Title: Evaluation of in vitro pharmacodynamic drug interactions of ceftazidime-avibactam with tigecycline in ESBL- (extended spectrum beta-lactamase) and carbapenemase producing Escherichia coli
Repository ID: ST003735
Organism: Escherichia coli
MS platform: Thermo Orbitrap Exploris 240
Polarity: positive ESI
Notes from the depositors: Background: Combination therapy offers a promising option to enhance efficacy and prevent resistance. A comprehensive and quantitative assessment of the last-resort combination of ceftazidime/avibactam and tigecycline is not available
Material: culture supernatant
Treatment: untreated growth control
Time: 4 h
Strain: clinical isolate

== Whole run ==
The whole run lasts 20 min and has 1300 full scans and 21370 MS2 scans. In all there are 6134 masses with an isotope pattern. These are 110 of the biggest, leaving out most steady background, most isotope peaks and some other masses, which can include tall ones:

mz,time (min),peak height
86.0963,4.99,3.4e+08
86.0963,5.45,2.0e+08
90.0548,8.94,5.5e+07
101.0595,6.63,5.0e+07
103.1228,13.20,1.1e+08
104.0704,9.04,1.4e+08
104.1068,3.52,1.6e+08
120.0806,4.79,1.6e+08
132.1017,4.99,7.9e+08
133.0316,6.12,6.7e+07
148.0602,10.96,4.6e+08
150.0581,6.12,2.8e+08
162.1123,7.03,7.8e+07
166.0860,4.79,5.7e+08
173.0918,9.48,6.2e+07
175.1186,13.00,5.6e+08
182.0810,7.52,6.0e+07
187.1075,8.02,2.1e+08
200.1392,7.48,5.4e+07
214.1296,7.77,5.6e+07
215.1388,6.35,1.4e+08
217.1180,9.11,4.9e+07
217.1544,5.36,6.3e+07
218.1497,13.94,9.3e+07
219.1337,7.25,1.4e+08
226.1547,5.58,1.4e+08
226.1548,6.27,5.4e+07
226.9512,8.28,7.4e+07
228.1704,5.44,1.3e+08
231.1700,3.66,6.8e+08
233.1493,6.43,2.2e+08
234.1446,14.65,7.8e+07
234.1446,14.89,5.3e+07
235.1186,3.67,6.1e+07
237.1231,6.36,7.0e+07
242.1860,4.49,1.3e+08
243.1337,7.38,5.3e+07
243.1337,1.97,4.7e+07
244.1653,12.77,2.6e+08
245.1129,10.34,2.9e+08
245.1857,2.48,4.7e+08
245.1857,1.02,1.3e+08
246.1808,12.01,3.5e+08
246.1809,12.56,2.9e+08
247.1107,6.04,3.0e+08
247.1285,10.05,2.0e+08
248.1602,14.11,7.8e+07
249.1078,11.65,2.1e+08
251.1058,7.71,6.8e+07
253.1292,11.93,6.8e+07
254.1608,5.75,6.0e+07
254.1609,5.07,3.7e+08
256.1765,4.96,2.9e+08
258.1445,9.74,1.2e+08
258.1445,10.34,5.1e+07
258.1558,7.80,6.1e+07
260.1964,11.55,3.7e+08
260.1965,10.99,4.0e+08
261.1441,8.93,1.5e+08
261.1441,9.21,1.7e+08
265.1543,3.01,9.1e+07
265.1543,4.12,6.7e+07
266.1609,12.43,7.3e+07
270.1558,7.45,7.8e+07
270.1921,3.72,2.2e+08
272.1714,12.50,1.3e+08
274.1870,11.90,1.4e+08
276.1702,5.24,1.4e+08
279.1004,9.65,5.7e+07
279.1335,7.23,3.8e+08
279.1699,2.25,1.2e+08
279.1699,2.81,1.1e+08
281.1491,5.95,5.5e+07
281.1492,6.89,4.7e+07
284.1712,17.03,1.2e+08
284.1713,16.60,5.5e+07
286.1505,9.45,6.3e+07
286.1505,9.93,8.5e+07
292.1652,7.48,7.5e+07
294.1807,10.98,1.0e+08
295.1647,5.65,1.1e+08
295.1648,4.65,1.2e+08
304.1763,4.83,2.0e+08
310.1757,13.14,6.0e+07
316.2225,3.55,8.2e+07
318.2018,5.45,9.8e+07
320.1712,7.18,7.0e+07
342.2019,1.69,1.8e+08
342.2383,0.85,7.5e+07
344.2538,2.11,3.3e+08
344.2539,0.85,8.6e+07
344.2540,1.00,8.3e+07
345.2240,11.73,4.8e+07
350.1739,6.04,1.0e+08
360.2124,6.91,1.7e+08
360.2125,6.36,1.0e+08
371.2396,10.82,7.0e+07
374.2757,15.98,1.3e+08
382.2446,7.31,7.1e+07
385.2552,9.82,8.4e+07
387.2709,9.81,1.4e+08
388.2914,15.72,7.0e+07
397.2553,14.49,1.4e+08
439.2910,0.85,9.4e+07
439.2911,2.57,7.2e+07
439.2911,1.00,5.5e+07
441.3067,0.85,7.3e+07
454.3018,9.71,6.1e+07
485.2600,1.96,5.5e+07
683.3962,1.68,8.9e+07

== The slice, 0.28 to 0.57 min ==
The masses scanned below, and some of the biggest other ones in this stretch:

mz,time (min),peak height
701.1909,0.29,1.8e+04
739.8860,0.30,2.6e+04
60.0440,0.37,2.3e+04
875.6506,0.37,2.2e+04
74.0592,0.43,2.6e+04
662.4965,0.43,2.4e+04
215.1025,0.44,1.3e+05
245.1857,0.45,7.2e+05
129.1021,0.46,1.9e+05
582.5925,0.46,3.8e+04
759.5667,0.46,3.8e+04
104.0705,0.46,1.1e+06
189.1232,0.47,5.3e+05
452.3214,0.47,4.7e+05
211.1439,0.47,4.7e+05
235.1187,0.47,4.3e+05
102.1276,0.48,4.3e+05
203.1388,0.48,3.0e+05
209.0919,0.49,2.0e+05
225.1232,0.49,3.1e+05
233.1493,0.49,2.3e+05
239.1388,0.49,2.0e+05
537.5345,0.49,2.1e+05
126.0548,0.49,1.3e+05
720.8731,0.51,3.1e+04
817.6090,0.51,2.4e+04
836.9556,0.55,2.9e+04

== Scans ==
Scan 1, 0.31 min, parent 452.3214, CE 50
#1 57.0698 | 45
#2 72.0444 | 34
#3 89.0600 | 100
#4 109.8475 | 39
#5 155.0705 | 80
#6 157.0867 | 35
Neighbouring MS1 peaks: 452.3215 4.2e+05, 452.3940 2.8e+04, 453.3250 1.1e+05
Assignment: Best ion formula, uncertain: C22H46NO8+.
Peaks:
- 57.0698 C4H9+
- 89.0600 C4H9O2+
- 155.0705 C8H11O3+
- 157.0867 C8H13O3+

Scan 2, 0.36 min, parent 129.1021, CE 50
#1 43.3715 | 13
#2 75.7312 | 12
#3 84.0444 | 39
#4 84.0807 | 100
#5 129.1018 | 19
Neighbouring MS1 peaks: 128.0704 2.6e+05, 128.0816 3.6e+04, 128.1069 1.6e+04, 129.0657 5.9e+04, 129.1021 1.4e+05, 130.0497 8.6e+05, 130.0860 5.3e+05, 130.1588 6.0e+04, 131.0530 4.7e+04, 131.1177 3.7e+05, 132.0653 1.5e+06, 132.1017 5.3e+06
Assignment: C6H13N2O+; most likely C6H12N2O as [M+H]+. No structure assigned.
Peaks:
- 84.0444 C4H6NO+ (loss of C2H7N)
- 84.0807 C5H10N+ (loss of CH3NO)
- 129.1018 C6H13N2O+ (precursor)

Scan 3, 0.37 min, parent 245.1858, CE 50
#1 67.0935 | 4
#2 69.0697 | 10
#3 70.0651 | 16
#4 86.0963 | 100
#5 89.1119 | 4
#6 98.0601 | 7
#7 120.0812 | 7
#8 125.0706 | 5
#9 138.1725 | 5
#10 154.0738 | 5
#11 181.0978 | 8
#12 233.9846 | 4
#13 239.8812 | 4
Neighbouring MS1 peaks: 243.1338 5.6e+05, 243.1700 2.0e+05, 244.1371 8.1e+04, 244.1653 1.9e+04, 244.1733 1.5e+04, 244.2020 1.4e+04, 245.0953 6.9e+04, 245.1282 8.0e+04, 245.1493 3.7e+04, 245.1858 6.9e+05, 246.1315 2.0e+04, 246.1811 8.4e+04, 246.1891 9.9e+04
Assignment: Tentatively H-Leu-Ile-OH, CCC(C)C(NC(=O)C(N)CC(C)C)C(=O)O or a related isomer (C12H24N2O3, [M+H]+). Class: Carboxylic acids and derivatives.
Peaks:
- 69.0697 C5H9+
- 70.0651 C4H8N+
- 86.0963 C5H12N+
- 98.0601 C5H8NO+
- 120.0812 C8H10N+
- 125.0706 C6H9N2O+

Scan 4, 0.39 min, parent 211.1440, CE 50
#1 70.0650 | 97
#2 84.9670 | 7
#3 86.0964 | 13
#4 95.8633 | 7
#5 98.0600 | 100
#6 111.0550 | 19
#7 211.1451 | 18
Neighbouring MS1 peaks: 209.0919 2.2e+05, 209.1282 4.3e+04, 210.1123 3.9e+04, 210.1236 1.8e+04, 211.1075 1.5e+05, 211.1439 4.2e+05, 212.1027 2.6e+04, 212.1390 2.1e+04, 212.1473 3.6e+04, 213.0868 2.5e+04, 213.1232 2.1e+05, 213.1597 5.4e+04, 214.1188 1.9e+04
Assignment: Ion formula C11H19N2O2+; adduct and structure open. Class: Carboxylic acids and derivatives.
Peaks:
- 70.0650 C4H8N+
- 86.0964 C5H12N+
- 98.0600 C5H8NO+
- 111.0550 C5H7N2O+
- 211.1451 C11H19N2O2+ (precursor)

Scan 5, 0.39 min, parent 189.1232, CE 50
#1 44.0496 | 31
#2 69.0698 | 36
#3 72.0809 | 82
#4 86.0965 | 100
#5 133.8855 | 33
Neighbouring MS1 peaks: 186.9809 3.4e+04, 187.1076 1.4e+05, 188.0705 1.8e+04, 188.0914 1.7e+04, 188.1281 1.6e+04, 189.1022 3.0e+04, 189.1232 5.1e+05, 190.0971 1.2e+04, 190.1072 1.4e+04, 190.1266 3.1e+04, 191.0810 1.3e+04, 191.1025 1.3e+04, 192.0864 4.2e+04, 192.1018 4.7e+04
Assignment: C8H17N2O3+; most likely C8H16N2O3 as [M+H]+. No structure assigned. Class: Carboxylic acids and derivatives.
Peaks:
- 44.0496 C2H6N+
- 69.0698 C5H9+
- 72.0809 C4H10N+
- 86.0965 C5H12N+

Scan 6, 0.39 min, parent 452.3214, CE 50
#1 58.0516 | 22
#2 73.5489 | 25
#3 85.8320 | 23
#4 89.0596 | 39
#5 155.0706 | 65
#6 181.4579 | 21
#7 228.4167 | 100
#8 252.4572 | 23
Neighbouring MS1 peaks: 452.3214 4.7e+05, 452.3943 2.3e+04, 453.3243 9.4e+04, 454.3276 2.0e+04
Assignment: Best ion formula, uncertain: C22H46NO8+. Much of the strong signal is not assigned to this ion.

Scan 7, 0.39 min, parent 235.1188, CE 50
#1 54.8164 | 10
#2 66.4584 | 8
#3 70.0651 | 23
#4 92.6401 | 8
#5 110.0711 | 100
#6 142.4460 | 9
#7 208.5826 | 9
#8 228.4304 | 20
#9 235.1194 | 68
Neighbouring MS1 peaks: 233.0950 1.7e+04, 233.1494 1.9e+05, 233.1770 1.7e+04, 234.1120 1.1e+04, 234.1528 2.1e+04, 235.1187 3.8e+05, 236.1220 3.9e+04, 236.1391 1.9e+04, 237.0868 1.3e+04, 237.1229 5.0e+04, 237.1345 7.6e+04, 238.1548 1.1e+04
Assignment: Likely Cyclo(his-pro), O=C1C(Cc2cnc[nH]2)N=C(O)C2CCCN12 (C11H14N4O2, [M+H]+). Class: Carboxylic acids and derivatives.
Peaks:
- 70.0651 C4H8N+ pyrrolinium (proline/pyrrolidine immonium)
- 110.0711 C5H8N3+ histidine immonium
- 235.1194 C11H15N4O2+ (precursor)
Chance of each structure:
- Cyclo(his-pro), O=C1C(Cc2cnc[nH]2)N=C(O)C2CCCN12 as [M+H]+ 88%
- Pro-His, O=C(O)C(Cc1cnc[nH]1)NC(=O)C1CCCN1 as [M+H-H2O]+ 5%
- none of these 7%

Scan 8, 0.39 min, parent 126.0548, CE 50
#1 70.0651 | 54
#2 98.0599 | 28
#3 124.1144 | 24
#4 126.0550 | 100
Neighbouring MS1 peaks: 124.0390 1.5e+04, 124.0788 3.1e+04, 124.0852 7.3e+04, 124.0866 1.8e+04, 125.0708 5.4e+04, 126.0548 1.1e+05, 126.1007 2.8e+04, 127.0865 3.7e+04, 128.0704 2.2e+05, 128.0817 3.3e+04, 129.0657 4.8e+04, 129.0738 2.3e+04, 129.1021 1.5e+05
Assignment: Ion formula C6H8NO2+; adduct and structure open.
Peaks:
- 70.0651 C4H8N+ (loss of C2O2)
- 98.0599 C5H8NO+ (loss of CO)
- 126.0550 C6H8NO2+ (precursor)

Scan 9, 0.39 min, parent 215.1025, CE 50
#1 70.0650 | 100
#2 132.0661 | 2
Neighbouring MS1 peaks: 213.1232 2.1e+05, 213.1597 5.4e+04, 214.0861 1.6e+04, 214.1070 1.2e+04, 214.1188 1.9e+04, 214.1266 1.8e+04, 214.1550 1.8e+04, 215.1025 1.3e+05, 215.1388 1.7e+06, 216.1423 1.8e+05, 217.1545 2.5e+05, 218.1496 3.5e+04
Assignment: C9H15N2O4+; most likely C9H14N2O4 as [M+H]+. No structure assigned. Class: Carboxylic acids and derivatives. The spectrum may be mixed.
Peaks:
- 70.0650 C4H8N+

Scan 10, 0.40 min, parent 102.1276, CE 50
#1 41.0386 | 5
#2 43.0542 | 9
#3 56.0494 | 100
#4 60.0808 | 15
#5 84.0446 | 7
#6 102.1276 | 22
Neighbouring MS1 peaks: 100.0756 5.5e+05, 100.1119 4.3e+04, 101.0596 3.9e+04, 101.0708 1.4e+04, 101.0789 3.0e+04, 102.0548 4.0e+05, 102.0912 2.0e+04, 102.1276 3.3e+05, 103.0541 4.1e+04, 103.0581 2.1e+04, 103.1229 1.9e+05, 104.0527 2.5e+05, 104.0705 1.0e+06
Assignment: C6H16N+; most likely C6H15N as [M+H]+. No structure assigned. The spectrum may be mixed.

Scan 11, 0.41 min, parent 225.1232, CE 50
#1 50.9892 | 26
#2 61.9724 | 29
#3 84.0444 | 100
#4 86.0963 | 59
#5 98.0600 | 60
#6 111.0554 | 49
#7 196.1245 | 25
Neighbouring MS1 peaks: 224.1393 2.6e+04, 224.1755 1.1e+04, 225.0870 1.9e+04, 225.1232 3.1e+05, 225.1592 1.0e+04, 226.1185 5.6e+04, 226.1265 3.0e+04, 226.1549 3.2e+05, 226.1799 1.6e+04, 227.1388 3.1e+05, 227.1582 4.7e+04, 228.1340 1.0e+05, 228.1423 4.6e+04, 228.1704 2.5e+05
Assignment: Ion formula C11H17N2O3+; adduct and structure open.
Peaks:
- 84.0444 C4H6NO+
- 86.0963 C5H12N+
- 98.0600 C5H8NO+
- 111.0554 C5H7N2O+

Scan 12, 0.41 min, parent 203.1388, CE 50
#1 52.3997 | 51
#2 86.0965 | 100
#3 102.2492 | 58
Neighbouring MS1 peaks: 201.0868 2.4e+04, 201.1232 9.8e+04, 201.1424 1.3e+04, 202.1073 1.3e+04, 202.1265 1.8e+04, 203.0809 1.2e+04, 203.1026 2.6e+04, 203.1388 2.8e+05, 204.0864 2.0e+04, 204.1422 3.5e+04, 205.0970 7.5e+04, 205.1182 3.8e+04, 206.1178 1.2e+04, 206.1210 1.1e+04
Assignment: Ion formula C9H19N2O3+; adduct and structure open. A better scan would help confirm this. Much of the strong signal is not assigned to this ion.

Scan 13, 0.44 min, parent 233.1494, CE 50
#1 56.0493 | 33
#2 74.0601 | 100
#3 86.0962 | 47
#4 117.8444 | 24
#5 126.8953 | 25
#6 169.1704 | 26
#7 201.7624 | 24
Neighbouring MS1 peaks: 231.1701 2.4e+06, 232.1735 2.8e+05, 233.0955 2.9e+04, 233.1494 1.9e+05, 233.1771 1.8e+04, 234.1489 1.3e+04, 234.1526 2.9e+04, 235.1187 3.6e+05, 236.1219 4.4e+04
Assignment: C10H21N2O4+; most likely C10H20N2O4 as [M+H]+. No structure assigned. Class: Carboxylic acids and derivatives.
Peaks:
- 56.0493 C3H6N+
- 74.0601 C3H8NO+
- 86.0962 C5H12N+
Chance of each structure for C10H20N2O4 [M+H]+:
- Threonylleucine, CC(C)CC(NC(=O)C(N)C(C)O)C(=O)O 11%
- Thr-Ile, CCC(C)C(NC(=O)C(N)C(C)O)C(=O)O 5%
- none of these 84%

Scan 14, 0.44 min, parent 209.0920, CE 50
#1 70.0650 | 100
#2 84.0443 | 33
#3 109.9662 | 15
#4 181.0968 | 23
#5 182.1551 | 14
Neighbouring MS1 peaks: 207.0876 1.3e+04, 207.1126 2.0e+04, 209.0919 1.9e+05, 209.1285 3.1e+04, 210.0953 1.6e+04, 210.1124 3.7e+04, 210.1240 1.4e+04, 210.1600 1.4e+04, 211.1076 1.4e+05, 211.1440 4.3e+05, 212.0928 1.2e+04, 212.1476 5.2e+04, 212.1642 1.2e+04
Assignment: Ion formula C10H13N2O3+; adduct and structure open.
Peaks:
- 70.0650 C4H8N+
- 84.0443 C4H6NO+
- 181.0968 C9H13N2O2+ (loss of CO)
Chance of each structure for C10H14N2O4 [M+H-H2O]+:
- PyroGlu-Pro, O=C1CCC(C(=O)N2CCCC2C(=O)O)N1 15%
- none of these 85%

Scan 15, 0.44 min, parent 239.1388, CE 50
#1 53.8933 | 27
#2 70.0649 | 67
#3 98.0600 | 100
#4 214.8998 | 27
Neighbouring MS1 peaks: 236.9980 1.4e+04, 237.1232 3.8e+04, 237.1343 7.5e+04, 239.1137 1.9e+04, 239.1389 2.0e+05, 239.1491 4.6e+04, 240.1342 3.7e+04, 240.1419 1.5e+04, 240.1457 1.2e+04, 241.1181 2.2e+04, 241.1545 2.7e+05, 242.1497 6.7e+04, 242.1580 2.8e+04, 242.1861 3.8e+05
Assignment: Ion formula C12H19N2O3+; adduct and structure open. A better scan would help confirm this.
Peaks:
- 70.0649 C4H8N+
- 98.0600 C5H8NO+

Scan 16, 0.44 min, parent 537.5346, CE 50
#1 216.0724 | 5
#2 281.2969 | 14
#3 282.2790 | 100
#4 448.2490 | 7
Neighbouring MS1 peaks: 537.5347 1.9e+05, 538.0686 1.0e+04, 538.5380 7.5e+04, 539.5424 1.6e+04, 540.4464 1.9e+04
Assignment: C34H69N2O2+; most likely C34H68N2O2 as [M+H]+. No structure assigned. Class: Fatty Acyls.
Peaks:
- 282.2790 C18H36NO+
Chance of each structure for C34H68N2O2 [M+H]+:
- N-[2-(hexadecanoylamino)ethyl]hexadecanamide, CCCCCCCCCCCCCCCC(=O)NCCNC(=O)CCCCCCCCCCCCCCC 47%
- 2-hexyl-N-[2-(2-hexyldecanoylamino)ethyl]decanamide, CCCCCCCCC(CCCCCC)C(=O)NCCNC(=O)C(CCCCCC)CCCCCCCC 9%
- none of these 44%

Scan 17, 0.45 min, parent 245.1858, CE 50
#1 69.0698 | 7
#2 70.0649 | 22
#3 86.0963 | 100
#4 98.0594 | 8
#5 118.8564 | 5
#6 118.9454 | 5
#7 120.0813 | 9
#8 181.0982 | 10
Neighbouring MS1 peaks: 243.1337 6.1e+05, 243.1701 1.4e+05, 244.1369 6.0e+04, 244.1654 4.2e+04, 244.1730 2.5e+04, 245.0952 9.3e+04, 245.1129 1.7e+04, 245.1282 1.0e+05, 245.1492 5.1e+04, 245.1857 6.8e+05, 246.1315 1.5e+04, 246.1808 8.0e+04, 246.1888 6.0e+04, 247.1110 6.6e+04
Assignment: Tentatively H-Leu-Ile-OH, CCC(C)C(NC(=O)C(N)CC(C)C)C(=O)O or a related isomer (C12H24N2O3, [M+H]+). Class: Carboxylic acids and derivatives.
Peaks:
- 69.0698 C5H9+
- 70.0649 C4H8N+
- 86.0963 C5H12N+
- 98.0594 C5H8NO+
- 120.0813 C8H10N+

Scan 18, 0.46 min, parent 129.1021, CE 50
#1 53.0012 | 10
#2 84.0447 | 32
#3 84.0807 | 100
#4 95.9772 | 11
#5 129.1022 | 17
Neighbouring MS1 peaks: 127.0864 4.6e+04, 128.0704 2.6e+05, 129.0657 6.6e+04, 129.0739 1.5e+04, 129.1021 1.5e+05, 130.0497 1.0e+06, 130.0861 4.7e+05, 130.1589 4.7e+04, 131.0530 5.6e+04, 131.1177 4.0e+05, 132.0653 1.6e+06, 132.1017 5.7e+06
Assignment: C6H13N2O+; most likely C6H12N2O as [M+H]+. No structure assigned. Class: Carboxylic acids and derivatives.
Peaks:
- 53.0012 C3HO+
- 84.0447 C4H6NO+ (loss of C2H7N)
- 84.0807 C5H10N+ (loss of CH3NO)
- 129.1022 C6H13N2O+ (precursor)
Chance of each structure for C6H12N2O [M+H]+:
- NC1CCCCNC1=O 18%
- none of these 82%

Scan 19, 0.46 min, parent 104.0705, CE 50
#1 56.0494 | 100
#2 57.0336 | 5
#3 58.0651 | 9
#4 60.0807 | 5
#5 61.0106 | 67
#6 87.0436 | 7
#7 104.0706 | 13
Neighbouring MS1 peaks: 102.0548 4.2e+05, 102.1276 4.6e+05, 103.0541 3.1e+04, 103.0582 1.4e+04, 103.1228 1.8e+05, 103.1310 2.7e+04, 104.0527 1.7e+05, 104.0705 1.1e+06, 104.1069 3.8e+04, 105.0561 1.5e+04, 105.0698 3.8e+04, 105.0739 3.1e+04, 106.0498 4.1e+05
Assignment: C4H10NO2+; most likely C4H9NO2 as [M+H]+. No structure assigned.
Peaks:
- 56.0494 C3H6N+ (loss of CH4O2)
- 57.0336 C3H5O+ (loss of CH5NO)
- 58.0651 C3H8N+ (loss of CH2O2)
- 60.0807 C3H10N+ (loss of CO2)
- 87.0436 C4H7O2+ (loss of NH3)
- 104.0706 C4H10NO2+ (precursor)
Chance of each structure for C4H9NO2 [M+H]+:
- (3-aminooxetan-3-yl)methanol, NC1(CO)COC1 11%
- none of these 89%

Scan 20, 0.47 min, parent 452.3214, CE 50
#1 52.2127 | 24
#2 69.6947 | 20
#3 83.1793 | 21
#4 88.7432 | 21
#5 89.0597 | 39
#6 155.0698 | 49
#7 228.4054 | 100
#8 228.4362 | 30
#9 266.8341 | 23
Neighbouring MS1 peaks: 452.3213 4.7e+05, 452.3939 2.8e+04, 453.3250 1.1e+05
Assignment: Best ion formula, uncertain: C22H46NO8+. Much of the strong signal is not assigned to this ion.

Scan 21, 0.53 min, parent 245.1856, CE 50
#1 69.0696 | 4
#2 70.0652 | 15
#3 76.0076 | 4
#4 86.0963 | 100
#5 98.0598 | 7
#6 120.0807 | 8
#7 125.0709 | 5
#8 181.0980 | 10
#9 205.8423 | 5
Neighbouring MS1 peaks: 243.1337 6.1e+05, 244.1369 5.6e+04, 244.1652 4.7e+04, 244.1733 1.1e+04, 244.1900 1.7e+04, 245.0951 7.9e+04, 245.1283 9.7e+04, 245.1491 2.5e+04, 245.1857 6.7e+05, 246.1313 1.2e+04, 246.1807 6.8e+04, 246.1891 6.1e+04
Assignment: Tentatively H-Leu-Ile-OH, CCC(C)C(NC(=O)C(N)CC(C)C)C(=O)O or a related isomer (C12H24N2O3, [M+H]+). Class: Carboxylic acids and derivatives.
Peaks:
- 69.0696 C5H9+
- 70.0652 C4H8N+
- 86.0963 C5H12N+
- 98.0598 C5H8NO+
- 120.0807 C8H10N+
- 125.0709 C6H9N2O+

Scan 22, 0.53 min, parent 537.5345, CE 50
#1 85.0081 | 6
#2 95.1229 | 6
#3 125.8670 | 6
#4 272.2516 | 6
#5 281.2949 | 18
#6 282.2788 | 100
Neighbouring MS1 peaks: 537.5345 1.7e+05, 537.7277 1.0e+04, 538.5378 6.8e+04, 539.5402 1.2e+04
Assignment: Best ion formula, uncertain: C34H69N2O2+.
Peaks:
- 281.2949 C18H37N2+
- 282.2788 C18H36NO+
Chance of each structure for C34H68N2O2 [M+H]+:
- N-[2-(hexadecanoylamino)ethyl]hexadecanamide, CCCCCCCCCCCCCCCC(=O)NCCNC(=O)CCCCCCCCCCCCCCC 46%
- 2-hexyl-N-[2-(2-hexyldecanoylamino)ethyl]decanamide, CCCCCCCCC(CCCCCC)C(=O)NCCNC(=O)C(CCCCCC)CCCCCCCC 4%
- none of these 50%

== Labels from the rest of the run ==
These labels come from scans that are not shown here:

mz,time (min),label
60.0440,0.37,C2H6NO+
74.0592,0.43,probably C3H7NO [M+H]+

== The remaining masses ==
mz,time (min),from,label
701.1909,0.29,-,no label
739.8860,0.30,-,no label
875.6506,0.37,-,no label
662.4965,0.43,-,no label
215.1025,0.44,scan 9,probably C9H14N2O4 [M+H]+ (the spectrum may be mixed)
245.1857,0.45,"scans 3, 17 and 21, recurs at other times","tentatively H-Leu-Ile-OH or an isomer, C12H24N2O3 [M+H]+ (perhaps background, or a peak's tail)"
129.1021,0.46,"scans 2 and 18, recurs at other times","probably C6H12N2O [M+H]+ (perhaps background, or a peak's tail)"
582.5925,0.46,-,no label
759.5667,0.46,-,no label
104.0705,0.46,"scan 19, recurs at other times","probably C4H9NO2 [M+H]+ (perhaps background, or a peak's tail)"
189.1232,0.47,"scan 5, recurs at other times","probably C8H16N2O3 [M+H]+ (perhaps background, or a peak's tail)"
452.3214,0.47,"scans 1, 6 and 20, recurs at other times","tentatively C22H46NO8+ (perhaps background, or a peak's tail)"
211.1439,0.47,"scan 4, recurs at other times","C11H19N2O2+ (perhaps background, or a peak's tail)"
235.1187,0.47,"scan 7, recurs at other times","likely Cyclo(his-pro), C11H14N4O2 [M+H]+ (perhaps background, or a peak's tail)"
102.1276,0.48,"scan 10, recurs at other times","probably C6H15N [M+H]+ (the spectrum may be mixed) (perhaps background, or a peak's tail)"
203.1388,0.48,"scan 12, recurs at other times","probably C9H19N2O3+ (the spectrum may be mixed) (perhaps background, or a peak's tail)"
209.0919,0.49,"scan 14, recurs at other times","C10H13N2O3+ (perhaps background, or a peak's tail)"
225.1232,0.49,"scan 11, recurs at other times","C11H17N2O3+ (perhaps background, or a peak's tail)"
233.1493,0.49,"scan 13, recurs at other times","probably C10H20N2O4 [M+H]+ (perhaps background, or a peak's tail)"
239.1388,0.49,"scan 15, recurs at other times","probably C12H19N2O3+ (perhaps background, or a peak's tail)"
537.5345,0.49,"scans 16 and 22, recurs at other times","probably C34H68N2O2 [M+H]+ (perhaps background, or a peak's tail)"
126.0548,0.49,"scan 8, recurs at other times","C6H8NO2+ (perhaps background, or a peak's tail)"
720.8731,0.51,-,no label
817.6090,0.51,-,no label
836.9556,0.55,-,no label